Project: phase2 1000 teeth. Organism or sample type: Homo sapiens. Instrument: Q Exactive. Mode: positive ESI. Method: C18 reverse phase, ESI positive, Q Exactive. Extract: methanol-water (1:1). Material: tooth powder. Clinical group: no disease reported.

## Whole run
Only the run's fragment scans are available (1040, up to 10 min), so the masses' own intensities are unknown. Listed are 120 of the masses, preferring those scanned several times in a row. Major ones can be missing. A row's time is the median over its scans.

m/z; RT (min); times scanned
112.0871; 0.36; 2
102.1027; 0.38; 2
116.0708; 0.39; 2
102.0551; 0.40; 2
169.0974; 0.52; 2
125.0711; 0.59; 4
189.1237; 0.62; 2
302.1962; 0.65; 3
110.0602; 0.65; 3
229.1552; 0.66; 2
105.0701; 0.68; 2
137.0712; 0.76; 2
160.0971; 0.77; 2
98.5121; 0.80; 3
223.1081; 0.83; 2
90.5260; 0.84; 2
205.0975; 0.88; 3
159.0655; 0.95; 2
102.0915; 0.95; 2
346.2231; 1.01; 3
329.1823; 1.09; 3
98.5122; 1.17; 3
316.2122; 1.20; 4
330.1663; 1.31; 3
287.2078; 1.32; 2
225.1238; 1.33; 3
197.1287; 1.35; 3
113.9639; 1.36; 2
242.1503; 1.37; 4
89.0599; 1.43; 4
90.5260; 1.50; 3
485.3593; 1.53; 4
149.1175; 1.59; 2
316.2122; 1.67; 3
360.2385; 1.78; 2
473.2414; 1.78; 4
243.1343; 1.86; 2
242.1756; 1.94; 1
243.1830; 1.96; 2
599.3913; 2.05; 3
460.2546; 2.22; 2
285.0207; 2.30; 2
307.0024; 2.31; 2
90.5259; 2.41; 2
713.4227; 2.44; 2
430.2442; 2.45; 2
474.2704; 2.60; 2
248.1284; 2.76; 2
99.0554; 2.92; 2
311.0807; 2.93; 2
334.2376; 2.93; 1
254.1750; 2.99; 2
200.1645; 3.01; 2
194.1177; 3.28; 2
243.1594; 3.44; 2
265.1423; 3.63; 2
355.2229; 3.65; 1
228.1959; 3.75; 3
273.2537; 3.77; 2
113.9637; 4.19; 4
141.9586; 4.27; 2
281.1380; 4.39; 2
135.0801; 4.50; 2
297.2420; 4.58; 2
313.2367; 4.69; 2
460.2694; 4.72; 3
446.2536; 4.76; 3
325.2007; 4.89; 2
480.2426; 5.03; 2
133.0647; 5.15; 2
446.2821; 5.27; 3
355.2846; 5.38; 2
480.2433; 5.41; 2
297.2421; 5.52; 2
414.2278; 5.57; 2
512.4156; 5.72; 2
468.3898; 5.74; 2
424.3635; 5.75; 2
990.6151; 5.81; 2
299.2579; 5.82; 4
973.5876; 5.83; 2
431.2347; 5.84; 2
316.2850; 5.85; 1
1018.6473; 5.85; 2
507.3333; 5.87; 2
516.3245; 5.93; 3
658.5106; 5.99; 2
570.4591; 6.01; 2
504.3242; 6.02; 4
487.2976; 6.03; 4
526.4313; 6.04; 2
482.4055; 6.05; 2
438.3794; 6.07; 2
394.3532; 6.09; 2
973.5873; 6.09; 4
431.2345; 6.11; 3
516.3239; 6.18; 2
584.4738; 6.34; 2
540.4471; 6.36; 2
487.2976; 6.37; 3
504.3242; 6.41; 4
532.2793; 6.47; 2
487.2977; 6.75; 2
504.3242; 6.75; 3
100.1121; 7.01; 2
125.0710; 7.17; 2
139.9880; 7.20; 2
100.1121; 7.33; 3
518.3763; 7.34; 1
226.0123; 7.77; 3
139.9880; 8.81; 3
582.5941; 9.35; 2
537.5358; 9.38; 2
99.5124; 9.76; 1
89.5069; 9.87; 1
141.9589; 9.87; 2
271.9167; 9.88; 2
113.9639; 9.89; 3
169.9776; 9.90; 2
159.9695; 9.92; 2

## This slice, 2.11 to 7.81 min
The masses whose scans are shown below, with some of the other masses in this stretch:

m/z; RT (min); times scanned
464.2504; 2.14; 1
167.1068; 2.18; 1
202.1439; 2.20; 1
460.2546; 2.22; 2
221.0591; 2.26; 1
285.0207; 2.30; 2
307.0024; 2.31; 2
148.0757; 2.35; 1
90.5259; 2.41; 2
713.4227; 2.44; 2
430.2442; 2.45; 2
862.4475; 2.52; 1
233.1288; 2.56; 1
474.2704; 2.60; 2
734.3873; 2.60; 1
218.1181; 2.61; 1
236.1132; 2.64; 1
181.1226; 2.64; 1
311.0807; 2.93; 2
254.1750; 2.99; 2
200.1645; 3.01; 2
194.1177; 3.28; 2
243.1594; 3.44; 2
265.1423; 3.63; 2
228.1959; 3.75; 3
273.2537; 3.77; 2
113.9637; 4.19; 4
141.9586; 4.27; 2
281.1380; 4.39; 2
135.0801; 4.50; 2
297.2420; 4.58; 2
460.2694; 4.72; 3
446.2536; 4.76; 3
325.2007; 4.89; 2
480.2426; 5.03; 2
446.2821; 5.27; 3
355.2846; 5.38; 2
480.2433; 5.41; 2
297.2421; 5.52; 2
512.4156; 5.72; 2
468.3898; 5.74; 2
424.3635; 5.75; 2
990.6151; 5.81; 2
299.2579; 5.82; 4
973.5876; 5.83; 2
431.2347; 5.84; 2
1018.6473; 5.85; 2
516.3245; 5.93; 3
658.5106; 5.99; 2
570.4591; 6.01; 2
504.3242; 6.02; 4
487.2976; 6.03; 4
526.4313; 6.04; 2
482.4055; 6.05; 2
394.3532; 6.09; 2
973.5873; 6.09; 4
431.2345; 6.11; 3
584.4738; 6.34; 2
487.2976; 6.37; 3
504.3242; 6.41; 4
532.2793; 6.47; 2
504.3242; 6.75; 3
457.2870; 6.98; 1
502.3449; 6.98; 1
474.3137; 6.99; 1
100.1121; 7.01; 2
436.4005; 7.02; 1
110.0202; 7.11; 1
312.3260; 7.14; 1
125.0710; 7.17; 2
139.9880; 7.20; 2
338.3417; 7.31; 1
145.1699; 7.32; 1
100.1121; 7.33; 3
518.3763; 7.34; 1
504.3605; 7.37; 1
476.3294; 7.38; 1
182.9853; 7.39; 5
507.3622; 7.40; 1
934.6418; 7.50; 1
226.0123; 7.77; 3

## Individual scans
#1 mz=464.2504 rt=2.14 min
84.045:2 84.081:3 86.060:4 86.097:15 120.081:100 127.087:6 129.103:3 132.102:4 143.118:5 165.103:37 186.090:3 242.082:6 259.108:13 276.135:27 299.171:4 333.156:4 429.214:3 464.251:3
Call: C22H34N5O6+; most likely C22H33N5O6 as [M+H]+. No structure assigned. Class: Polypeptides.
Annotated peaks: m/z 86.060 C4H8NO+; m/z 86.097 C5H12N+; m/z 120.081 C8H10N+; m/z 127.087 C6H11N2O+; m/z 132.102 C6H14NO2+; m/z 143.118 C7H15N2O+; m/z 165.103 C9H13N2O+; m/z 242.082 C14H12NO3+; m/z 259.108 C14H15N2O3+; m/z 276.135 C14H18N3O3+; m/z 299.171 C13H23N4O4+; m/z 464.251 C22H34N5O6+ precursor

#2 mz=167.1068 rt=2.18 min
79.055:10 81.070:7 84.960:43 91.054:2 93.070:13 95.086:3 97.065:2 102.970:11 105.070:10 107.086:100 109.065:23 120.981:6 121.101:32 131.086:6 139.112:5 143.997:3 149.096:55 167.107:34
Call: Ion formula C10H15O2+; adduct and structure open. Possibly formed in the source.
Annotated peaks: m/z 79.055 C6H7+ loss of C4H8O2; m/z 81.070 C6H9+ loss of C4H6O2; m/z 93.070 C7H9+ loss of C3H6O2; m/z 105.070 C8H9+ loss of C2H6O2; m/z 107.086 C8H11+ loss of C2H4O2; m/z 109.065 C7H9O+ loss of C3H6O; m/z 121.101 C9H13+ loss of CH2O2; m/z 131.086 C10H11+ loss of 2 H2O; m/z 139.112 C9H15O+ loss of CO; m/z 149.096 C10H13O+ loss of H2O; m/z 167.107 C10H15O2+ precursor

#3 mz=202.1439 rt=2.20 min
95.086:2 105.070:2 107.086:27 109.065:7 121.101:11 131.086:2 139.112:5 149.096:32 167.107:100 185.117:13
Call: C10H20NO3+; most likely C10H16O3 as [M+NH4]+. No structure assigned. Class: Lactones.
Annotated peaks: m/z 107.086 C8H11+; m/z 109.065 C7H9O+; m/z 121.101 C9H13+; m/z 139.112 C9H15O+ loss of CH5NO2; m/z 149.096 C10H13O+ loss of 2 H2O + NH3; m/z 167.107 C10H15O2+ loss of H2O + NH3; m/z 185.117 C10H17O3+ loss of NH3
Structure candidates for C10H16O3 [M+NH4]+, most likely first: 0.17 CC(=O)CCCCC1CCC(=O)O1 (in silico); 0.03 CC(=O)CCC1CC(=O)OC1(C)C; 0.03 6,6-dimethyl-5-(2-oxopropyl)oxan-2-one, CC(=O)CC1CCC(=O)OC1(C)C; 0.77 none of these

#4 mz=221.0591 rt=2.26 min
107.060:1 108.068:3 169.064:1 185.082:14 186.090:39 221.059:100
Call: C10H10ClN4+; most likely C10H9ClN4 as [M+H]+. No structure assigned.
Annotated peaks: m/z 185.082 C10H9N4+ loss of HCl; m/z 186.090 C10H10N4+•; m/z 221.059 C10H10ClN4+ precursor
Structure candidates for C10H9ClN4 [M+H]+, most likely first: 0.23 4-N-(6-chloropyridazin-3-yl)benzene-1,4-diamine, Nc1ccc(Nc2ccc(Cl)nn2)cc1; 0.04 4-N-(5-chloropyrimidin-2-yl)benzene-1,4-diamine, Nc1ccc(Nc2ncc(Cl)cn2)cc1; 0.03 Nc1ccc(Nc2nccc(Cl)n2)cc1 (in silico); 0.70 none of these

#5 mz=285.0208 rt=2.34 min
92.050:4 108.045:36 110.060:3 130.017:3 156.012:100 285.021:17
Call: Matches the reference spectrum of Sulfachloropyridazine. Formula C10H9ClN4O2S, ion [M+H]+, structure Nc1ccc(S(=O)(=O)Nc2ccc(Cl)nn2)cc1. (Benzenoids / Benzene and substituted derivatives).
Annotated peaks: m/z 92.050 C6H6N+ (*c1ccc(N)cc1); m/z 108.045 C6H6NO+; m/z 110.060 C6H8NO+; m/z 130.017 C4H5ClN3+ (*Nc1ccc(Cl)nn1); m/z 156.012 C6H6NO2S+ (*S(=O)(=O)c1ccc(N)cc1); m/z 285.021 C10H10ClN4O2S+ precursor

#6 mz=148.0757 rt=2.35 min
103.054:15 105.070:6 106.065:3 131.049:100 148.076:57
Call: Ion formula C9H10NO+; adduct and structure open. Class: Cinnamic acids and derivatives.
Annotated peaks: m/z 103.054 C8H7+ loss of CH3NO; m/z 105.070 C8H9+ loss of HNCO; m/z 131.049 C9H7O+ loss of NH3; m/z 148.076 C9H10NO+ precursor

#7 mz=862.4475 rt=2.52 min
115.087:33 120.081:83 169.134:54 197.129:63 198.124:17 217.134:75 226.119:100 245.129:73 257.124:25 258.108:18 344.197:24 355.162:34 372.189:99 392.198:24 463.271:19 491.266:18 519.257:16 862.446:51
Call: C43H60N9O10+; most likely C43H59N9O10 as [M+H]+. No structure assigned.
Annotated peaks: m/z 115.087 C5H11N2O+; m/z 120.081 C8H10N+; m/z 169.134 C9H17N2O+; m/z 197.129 C10H17N2O2+; m/z 198.124 C9H16N3O2+; m/z 217.134 C13H17N2O+; m/z 226.119 C10H16N3O3+; m/z 245.129 C14H17N2O2+; m/z 258.108 C10H16N3O5+; m/z 344.197 C19H26N3O3+; m/z 519.257 C24H35N6O7+; m/z 862.446 C43H60N9O10+ precursor
Structure candidates for C43H59N9O10 [M+H]+, most likely first: 0.21 CC(C)C(N)C(=O)N1CCCC1C(=O)NC(Cc1ccccc1)C(=O)NC(Cc1ccccc1)C(=O)N1CCCC1C(=O)NC(CCC(N)=O)C(=O)NC(CCC(N)=O)C(=O)O (in silico); 0.79 none of these

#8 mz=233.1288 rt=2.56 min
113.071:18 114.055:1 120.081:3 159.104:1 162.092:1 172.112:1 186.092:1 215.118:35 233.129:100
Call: C13H17N2O2+; most likely C13H16N2O2 as [M+H]+. No structure assigned.
Annotated peaks: m/z 113.071 C5H9N2O+; m/z 120.081 C8H10N+; m/z 172.112 C12H14N+ loss of CH3NO2; m/z 215.118 C13H15N2O+ loss of H2O; m/z 233.129 C13H17N2O2+ precursor

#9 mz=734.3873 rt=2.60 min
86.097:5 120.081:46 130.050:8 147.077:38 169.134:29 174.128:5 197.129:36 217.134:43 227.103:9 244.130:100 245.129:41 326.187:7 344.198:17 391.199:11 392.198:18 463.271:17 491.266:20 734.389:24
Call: C38H52N7O8+; most likely C38H51N7O8 as [M+H]+. No structure assigned. Class: Carboxylic acids and derivatives.
Annotated peaks: m/z 86.097 C5H12N+; m/z 120.081 C8H10N+; m/z 130.050 C5H8NO3+; m/z 147.077 C5H11N2O3+; m/z 169.134 C9H17N2O+; m/z 174.128 C12H16N+; m/z 197.129 C10H17N2O2+; m/z 217.134 C13H17N2O+; m/z 227.103 C10H15N2O4+; m/z 244.130 C10H18N3O4+; m/z 245.129 C14H17N2O2+; m/z 326.187 C19H24N3O2+; m/z 344.198 C19H26N3O3+; m/z 391.199 C19H27N4O5+; m/z 392.198 C23H26N3O3+; m/z 734.389 C38H52N7O8+ precursor
Structure candidates for C38H51N7O8 [M+H]+, most likely first: 0.21 CC(C)C(N)C(=O)N1CCCC1C(=O)NC(Cc1ccccc1)C(=O)NC(Cc1ccccc1)C(=O)N1CCCC1C(=O)NC(CCC(N)=O)C(=O)O (in silico); 0.79 none of these

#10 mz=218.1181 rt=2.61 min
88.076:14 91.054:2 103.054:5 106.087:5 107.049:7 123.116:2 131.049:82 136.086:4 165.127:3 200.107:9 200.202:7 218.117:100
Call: C13H16NO2+; most likely C13H15NO2 as [M+H]+. No structure assigned.
Annotated peaks: m/z 88.076 C4H10NO+; m/z 103.054 C8H7+; m/z 107.049 C7H7O+; m/z 131.049 C9H7O+ loss of C4H9NO; m/z 200.107 C13H14NO+ loss of H2O; m/z 218.117 C13H16NO2+ precursor
Structure candidates for C13H15NO2 [M+H]+, most likely first: 0.45 1-morpholin-4-yl-3-phenylprop-2-en-1-one, O=C(C=Cc1ccccc1)N1CCOCC1; 0.55 none of these

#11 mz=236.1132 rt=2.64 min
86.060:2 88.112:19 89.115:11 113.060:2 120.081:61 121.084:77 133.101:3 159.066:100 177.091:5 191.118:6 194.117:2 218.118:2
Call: Ion formula C9H18NO6+; adduct and structure open.
Annotated peaks: m/z 159.066 C7H11O4+ loss of C2H7NO2

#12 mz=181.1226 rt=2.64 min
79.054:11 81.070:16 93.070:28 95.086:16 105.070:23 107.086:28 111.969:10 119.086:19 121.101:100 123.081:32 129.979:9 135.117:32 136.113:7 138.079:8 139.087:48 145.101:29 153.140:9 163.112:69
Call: Ion formula C11H17O2+; adduct and structure open. Class: Benzofurans. Possibly formed in the source.
Annotated peaks: m/z 79.054 C6H7+; m/z 81.070 C6H9+; m/z 93.070 C7H9+ loss of C4H8O2; m/z 95.086 C7H11+ loss of C4H6O2; m/z 105.070 C8H9+ loss of C3H8O2; m/z 107.086 C8H11+ loss of C3H6O2; m/z 119.086 C9H11+ loss of C2H6O2; m/z 121.101 C9H13+ loss of C2H4O2; m/z 123.081 C8H11O+ loss of C3H6O; m/z 135.117 C10H15+ loss of CH2O2; m/z 145.101 C11H13+ loss of 2 H2O; m/z 163.112 C11H15O+ loss of H2O

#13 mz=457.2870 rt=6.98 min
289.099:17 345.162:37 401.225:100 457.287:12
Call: C28H42O3P+; most likely C28H41O3P as [M+H]+. No structure assigned.
Annotated peaks: m/z 289.099 C16H18O3P+; m/z 345.162 C20H26O3P+; m/z 401.225 C24H34O3P+ loss of C4H8; m/z 457.287 C28H42O3P+ precursor
Structure candidates for C28H41O3P [M+H]+, most likely first: 0.27 CC(C)(C)c1cc(C(C)(C)C)c2op(O)oc3c(C(C)(C)C)cc(C(C)(C)C)cc3c2c1; 0.73 none of these

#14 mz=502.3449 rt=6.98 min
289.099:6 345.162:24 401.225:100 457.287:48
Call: Losses from the precursor: C2H7N to 457.287. Tentative formulas, best first: C30H49NO3P+, score 0.14.

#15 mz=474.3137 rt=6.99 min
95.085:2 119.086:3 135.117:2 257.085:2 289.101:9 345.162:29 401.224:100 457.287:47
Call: Appears at about the same time as scan 13, and the two masses fit one molecule, C28H41O3P, as [M+H]+ there and [M+NH4]+ here. That would make the ion C28H45NO3P+.
Annotated peaks: m/z 345.162 C20H26O3P+; m/z 401.224 C24H34O3P+ loss of C4H11N; m/z 457.287 C28H42O3P+ loss of NH3

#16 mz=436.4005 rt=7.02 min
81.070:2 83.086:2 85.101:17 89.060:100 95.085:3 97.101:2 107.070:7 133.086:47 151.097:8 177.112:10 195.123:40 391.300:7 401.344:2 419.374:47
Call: Likely 2-[2-[2-(2-hexadecoxyethoxy)ethoxy]ethoxy]ethanol, CCCCCCCCCCCCCCCCOCCOCCOCCOCCO or a close isomer (C24H50O5, [M+NH4]+). Class: Organooxygen compounds.
Annotated peaks: m/z 85.101 C6H13+; m/z 107.070 C4H11O3+; m/z 151.097 C6H15O4+; m/z 195.123 C8H19O5+; m/z 419.374 C24H51O5+ loss of NH3

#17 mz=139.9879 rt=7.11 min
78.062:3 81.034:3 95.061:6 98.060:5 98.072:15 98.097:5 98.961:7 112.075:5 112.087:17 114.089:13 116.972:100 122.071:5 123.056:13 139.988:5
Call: Not annotated.

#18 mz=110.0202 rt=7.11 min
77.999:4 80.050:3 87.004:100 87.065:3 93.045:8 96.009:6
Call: Reads as inorganic or metal-containing ion.

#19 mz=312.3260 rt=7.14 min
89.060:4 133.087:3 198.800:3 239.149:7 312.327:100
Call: Tentative composition C20H42NO+. This scan alone may not settle the call.

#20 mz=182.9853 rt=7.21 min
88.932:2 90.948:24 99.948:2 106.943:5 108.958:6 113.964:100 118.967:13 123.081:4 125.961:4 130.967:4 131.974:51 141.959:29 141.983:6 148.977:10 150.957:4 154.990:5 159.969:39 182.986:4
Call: Reads as inorganic or metal-containing ion.

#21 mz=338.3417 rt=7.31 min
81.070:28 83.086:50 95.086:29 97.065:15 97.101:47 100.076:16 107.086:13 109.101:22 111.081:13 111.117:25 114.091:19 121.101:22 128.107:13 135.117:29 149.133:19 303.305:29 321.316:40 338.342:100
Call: C22H44NO+; most likely C22H43NO as [M+H]+. No structure assigned. Class: Fatty Acyls.
Annotated peaks: m/z 81.070 C6H9+; m/z 83.086 C6H11+; m/z 95.086 C7H11+; m/z 97.065 C6H9O+; m/z 97.101 C7H13+; m/z 100.076 C5H10NO+; m/z 107.086 C8H11+; m/z 109.101 C8H13+; m/z 111.081 C7H11O+; m/z 111.117 C8H15+; m/z 114.091 C6H12NO+; m/z 121.101 C9H13+; m/z 128.107 C7H14NO+; m/z 135.117 C10H15+; m/z 149.133 C11H17+; m/z 303.305 C22H39+ loss of H2O + NH3; m/z 321.316 C22H41O+ loss of NH3; m/z 338.342 C22H44NO+ precursor

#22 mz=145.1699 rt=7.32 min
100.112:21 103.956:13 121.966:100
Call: Tentative composition C8H21N2+. Some main peaks are unassigned, so the spectrum may be mixed.

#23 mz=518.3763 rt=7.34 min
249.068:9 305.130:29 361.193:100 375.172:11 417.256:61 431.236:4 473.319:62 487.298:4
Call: Losses from the precursor: C2H7N to 473.319. Tentative formulas, best first: C31H53NO3P+, score 0.12.

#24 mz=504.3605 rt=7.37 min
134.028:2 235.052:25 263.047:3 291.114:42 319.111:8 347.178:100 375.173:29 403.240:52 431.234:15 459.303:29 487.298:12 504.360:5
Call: [M+NH4]+ of C30H47O3P; best candidate, uncertain: bis(2,4-ditert-butylphenyl) ethyl phosphite, CCOP(Oc1ccc(C(C)(C)C)cc1C(C)(C)C)Oc1ccc(C(C)(C)C)cc1C(C)(C)C.
Annotated peaks: m/z 235.052 C12H12O3P+; m/z 291.114 C16H20O3P+; m/z 347.178 C20H28O3P+; m/z 403.240 C24H36O3P+; m/z 459.303 C28H44O3P+ loss of C2H7N; m/z 504.360 C30H51NO3P+ precursor
Structure candidates for C30H47O3P [M+NH4]+, most likely first: 0.62 bis(2,4-ditert-butylphenyl) ethyl phosphite, CCOP(Oc1ccc(C(C)(C)C)cc1C(C)(C)C)Oc1ccc(C(C)(C)C)cc1C(C)(C)C; 0.38 none of these

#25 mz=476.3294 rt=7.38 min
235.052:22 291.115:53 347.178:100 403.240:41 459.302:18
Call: [M+NH4]+ of C28H43O3P; best candidate, uncertain: bis(2,4-ditert-butylphenyl) hydrogen phosphite, CC(C)(C)c1ccc(OP(O)Oc2ccc(C(C)(C)C)cc2C(C)(C)C)c(C(C)(C)C)c1. Class: Benzene and substituted derivatives.
Annotated peaks: m/z 235.052 C12H12O3P+; m/z 291.115 C16H20O3P+; m/z 347.178 C20H28O3P+; m/z 403.240 C24H36O3P+ loss of C4H11N; m/z 459.302 C28H44O3P+ loss of NH3
Structure candidates for C28H43O3P [M+NH4]+, most likely first: 0.57 bis(2,4-ditert-butylphenyl) hydrogen phosphite, CC(C)(C)c1ccc(OP(O)Oc2ccc(C(C)(C)C)cc2C(C)(C)C)c(C(C)(C)C)c1; 0.43 none of these

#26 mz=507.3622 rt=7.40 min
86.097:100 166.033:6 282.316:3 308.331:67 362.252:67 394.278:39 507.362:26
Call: Fragments with one fitting formula: 86.097 C5H12N+. Commonly read as 86.097 (leucine or isoleucine immonium), though other structures fit. Tentative formulas, best first: C29H51N2O3S+, score 0.36.

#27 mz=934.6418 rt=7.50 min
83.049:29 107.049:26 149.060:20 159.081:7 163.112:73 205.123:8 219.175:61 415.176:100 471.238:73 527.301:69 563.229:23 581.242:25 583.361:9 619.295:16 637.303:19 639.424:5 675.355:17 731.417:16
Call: Likely CC(C)(C)c1cc(CCC(=O)OCC(CO)(COC(=O)CCc2cc(C(C)(C)C)c(O)c(C(C)(C)C)c2)COC(=O)CCc2cc(C(C)(C)C)c(O)c(C(C)(C)C)c2)cc(C(C)(C)C)c1O (C56H84O10, [M+NH4]+). Class: Benzene and substituted derivatives.
Annotated peaks: m/z 83.049 C5H7O+; m/z 107.049 C7H7O+ hydroxybenzyl; m/z 149.060 C9H9O2+; m/z 159.081 C11H11O+; m/z 163.112 C11H15O+; m/z 205.123 C13H17O2+; m/z 219.175 C15H23O+ (*Cc1cc(C(C)(C)C)c(O)c(C(C)(C)C)c1); m/z 415.176 C23H27O7+; m/z 471.238 C27H35O7+; m/z 527.301 C31H43O7+; m/z 581.242 C32H37O10+; m/z 637.303 C36H45O10+; m/z 639.424 C39H59O7+
Structure candidates for C56H84O10 [M+NH4]+, most likely first: 0.75 CC(C)(C)c1cc(CCC(=O)OCC(CO)(COC(=O)CCc2cc(C(C)(C)C)c(O)c(C(C)(C)C)c2)COC(=O)CCc2cc(C(C)(C)C)c(O)c(C(C)(C)C)c2)cc(C(C)(C)C)c1O; 0.25 none of these

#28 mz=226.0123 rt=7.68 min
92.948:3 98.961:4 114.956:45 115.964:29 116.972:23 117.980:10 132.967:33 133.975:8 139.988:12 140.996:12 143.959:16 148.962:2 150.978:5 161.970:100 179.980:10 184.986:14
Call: Reads as inorganic or metal-containing ion.

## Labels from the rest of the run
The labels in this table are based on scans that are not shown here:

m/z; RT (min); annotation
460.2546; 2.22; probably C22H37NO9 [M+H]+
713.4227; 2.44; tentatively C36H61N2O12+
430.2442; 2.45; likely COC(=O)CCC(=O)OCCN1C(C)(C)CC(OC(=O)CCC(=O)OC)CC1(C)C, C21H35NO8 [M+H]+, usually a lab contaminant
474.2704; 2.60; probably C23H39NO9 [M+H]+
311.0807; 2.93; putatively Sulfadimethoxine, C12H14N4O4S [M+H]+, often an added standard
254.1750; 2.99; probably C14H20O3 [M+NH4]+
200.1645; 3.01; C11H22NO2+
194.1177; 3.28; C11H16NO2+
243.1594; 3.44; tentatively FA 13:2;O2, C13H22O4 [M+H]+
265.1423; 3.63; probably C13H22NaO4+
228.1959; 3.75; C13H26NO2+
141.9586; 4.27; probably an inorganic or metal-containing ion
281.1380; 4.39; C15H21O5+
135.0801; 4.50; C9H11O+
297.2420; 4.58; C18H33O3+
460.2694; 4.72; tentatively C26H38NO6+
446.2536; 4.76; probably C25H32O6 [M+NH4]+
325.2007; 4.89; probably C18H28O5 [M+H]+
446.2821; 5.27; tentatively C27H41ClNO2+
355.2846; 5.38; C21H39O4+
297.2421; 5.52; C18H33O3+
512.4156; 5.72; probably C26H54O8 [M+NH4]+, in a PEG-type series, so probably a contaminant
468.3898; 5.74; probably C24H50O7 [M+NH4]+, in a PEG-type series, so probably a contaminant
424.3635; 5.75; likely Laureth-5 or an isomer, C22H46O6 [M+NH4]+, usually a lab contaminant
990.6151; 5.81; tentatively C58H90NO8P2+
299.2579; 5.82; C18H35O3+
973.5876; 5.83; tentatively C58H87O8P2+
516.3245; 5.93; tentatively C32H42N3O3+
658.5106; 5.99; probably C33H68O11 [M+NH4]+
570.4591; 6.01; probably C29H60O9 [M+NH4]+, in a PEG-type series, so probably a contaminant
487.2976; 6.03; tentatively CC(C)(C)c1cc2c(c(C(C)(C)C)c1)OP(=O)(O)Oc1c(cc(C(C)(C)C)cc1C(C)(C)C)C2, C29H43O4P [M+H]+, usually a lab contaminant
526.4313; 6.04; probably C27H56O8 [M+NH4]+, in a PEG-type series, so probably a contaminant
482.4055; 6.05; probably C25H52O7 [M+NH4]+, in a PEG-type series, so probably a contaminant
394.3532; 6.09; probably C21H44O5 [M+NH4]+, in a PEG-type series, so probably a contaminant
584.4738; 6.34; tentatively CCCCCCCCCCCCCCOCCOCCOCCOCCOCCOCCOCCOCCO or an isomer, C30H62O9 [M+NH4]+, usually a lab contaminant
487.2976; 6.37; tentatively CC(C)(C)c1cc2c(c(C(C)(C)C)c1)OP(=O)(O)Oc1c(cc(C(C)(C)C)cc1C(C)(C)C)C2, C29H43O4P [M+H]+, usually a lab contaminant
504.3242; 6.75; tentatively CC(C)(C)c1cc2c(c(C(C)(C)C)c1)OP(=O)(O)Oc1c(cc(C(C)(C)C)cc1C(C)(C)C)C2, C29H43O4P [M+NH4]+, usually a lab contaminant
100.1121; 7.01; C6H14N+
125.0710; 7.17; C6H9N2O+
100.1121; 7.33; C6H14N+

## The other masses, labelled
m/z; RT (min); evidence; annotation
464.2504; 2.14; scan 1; probably C22H33N5O6 [M+H]+
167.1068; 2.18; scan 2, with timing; probably [M+H-H2O]+ of the molecule that gives 202.1439 (C10H16O3)
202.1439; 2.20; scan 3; probably C10H16O3 [M+NH4]+
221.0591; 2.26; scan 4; probably C10H9ClN4 [M+H]+
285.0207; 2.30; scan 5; putatively Sulfachloropyridazine, C10H9ClN4O2S [M+H]+, often an added standard
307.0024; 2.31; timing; probably [M+Na]+ of the molecule that gives 285.0207 (putatively Sulfachloropyridazine), often an added standard
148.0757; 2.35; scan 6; C9H10NO+
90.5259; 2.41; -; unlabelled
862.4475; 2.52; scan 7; probably C43H59N9O10 [M+H]+
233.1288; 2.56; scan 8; probably C13H16N2O2 [M+H]+
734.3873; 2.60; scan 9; probably C38H51N7O8 [M+H]+
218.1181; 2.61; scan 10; probably C13H15NO2 [M+H]+
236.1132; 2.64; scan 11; C9H18NO6+
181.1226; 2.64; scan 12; C11H17O2+
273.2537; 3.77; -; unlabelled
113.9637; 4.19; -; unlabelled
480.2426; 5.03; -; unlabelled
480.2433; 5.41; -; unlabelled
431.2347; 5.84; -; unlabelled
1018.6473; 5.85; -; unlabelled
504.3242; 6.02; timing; probably [M+NH4]+ of the molecule that gives 487.2976 (C29H43O4P), usually a lab contaminant
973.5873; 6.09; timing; probably [2M+H]+ of the molecule that gives 487.2976 (C29H43O4P), usually a lab contaminant
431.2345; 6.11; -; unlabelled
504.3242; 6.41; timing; probably [M+NH4]+ of the molecule that gives 487.2976 (C29H43O4P), usually a lab contaminant
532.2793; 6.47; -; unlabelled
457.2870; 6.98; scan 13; probably C28H41O3P [M+H]+
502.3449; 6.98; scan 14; unlabelled
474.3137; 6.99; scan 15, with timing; probably [M+NH4]+ of the molecule that gives 457.2870 (C28H41O3P)
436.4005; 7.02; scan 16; likely 2-[2-[2-(2-hexadecoxyethoxy)ethoxy]ethoxy]ethanol or an isomer, C24H50O5 [M+NH4]+, usually a lab contaminant
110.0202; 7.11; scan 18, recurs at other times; probably an inorganic or metal-containing ion (perhaps background, or a peak's tail)
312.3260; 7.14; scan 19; tentatively C20H42NO+
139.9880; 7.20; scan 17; unlabelled
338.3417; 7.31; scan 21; probably C22H43NO [M+H]+
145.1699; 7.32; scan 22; tentatively C8H21N2+ (the spectrum may be mixed)
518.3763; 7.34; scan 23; unlabelled
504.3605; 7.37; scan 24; tentatively bis(2,4-ditert-butylphenyl) ethyl phosphite, C30H47O3P [M+NH4]+, usually a lab contaminant
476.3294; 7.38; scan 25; tentatively bis(2,4-ditert-butylphenyl) hydrogen phosphite, C28H43O3P [M+NH4]+, usually a lab contaminant
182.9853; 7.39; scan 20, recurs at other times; probably an inorganic or metal-containing ion (perhaps background, or a peak's tail)
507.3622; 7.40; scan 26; unlabelled
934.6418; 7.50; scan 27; likely CC(C)(C)c1cc(CCC(=O)OCC(CO)(COC(=O)CCc2cc(C(C)(C)C)c(O)c(C(C)(C)C)c2)COC(=O)CCc2cc(C(C)(C)C)c(O)c(C(C)(C)C)c2)cc(C(C)(C)C)c1O, C56H84O10 [M+NH4]+, usually a lab contaminant
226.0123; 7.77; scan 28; probably an inorganic or metal-containing ion

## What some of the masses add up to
- At 2.20 min, 2 masses probably come from one molecule, C10H16O3: 202.1439 [M+NH4]+ and 167.1068 [M+H-H2O]+.
- At 2.30 min, 2 masses probably come from one molecule, putatively Sulfachloropyridazine (C10H9ClN4O2S), often an added standard: 285.0207 [M+H]+ and 307.0024 [M+Na]+.
- At 6.03 min, 3 masses probably come from one molecule, tentatively CC(C)(C)c1cc2c(c(C(C)(C)C)c1)OP(=O)(O)Oc1c(cc(C(C)(C)C)cc1C(C)(C)C)C2 (C29H43O4P), usually a lab contaminant: 487.2976 [M+H]+, 504.3242 [M+NH4]+ and 973.5873 [2M+H]+.
- At 6.37 min, 2 masses probably come from one molecule, tentatively CC(C)(C)c1cc2c(c(C(C)(C)C)c1)OP(=O)(O)Oc1c(cc(C(C)(C)C)cc1C(C)(C)C)C2 (C29H43O4P), usually a lab contaminant: 487.2976 [M+H]+ and 504.3242 [M+NH4]+.
- At 6.98 min, 2 masses probably come from one molecule, C28H41O3P: 457.2870 [M+H]+ and 474.3137 [M+NH4]+.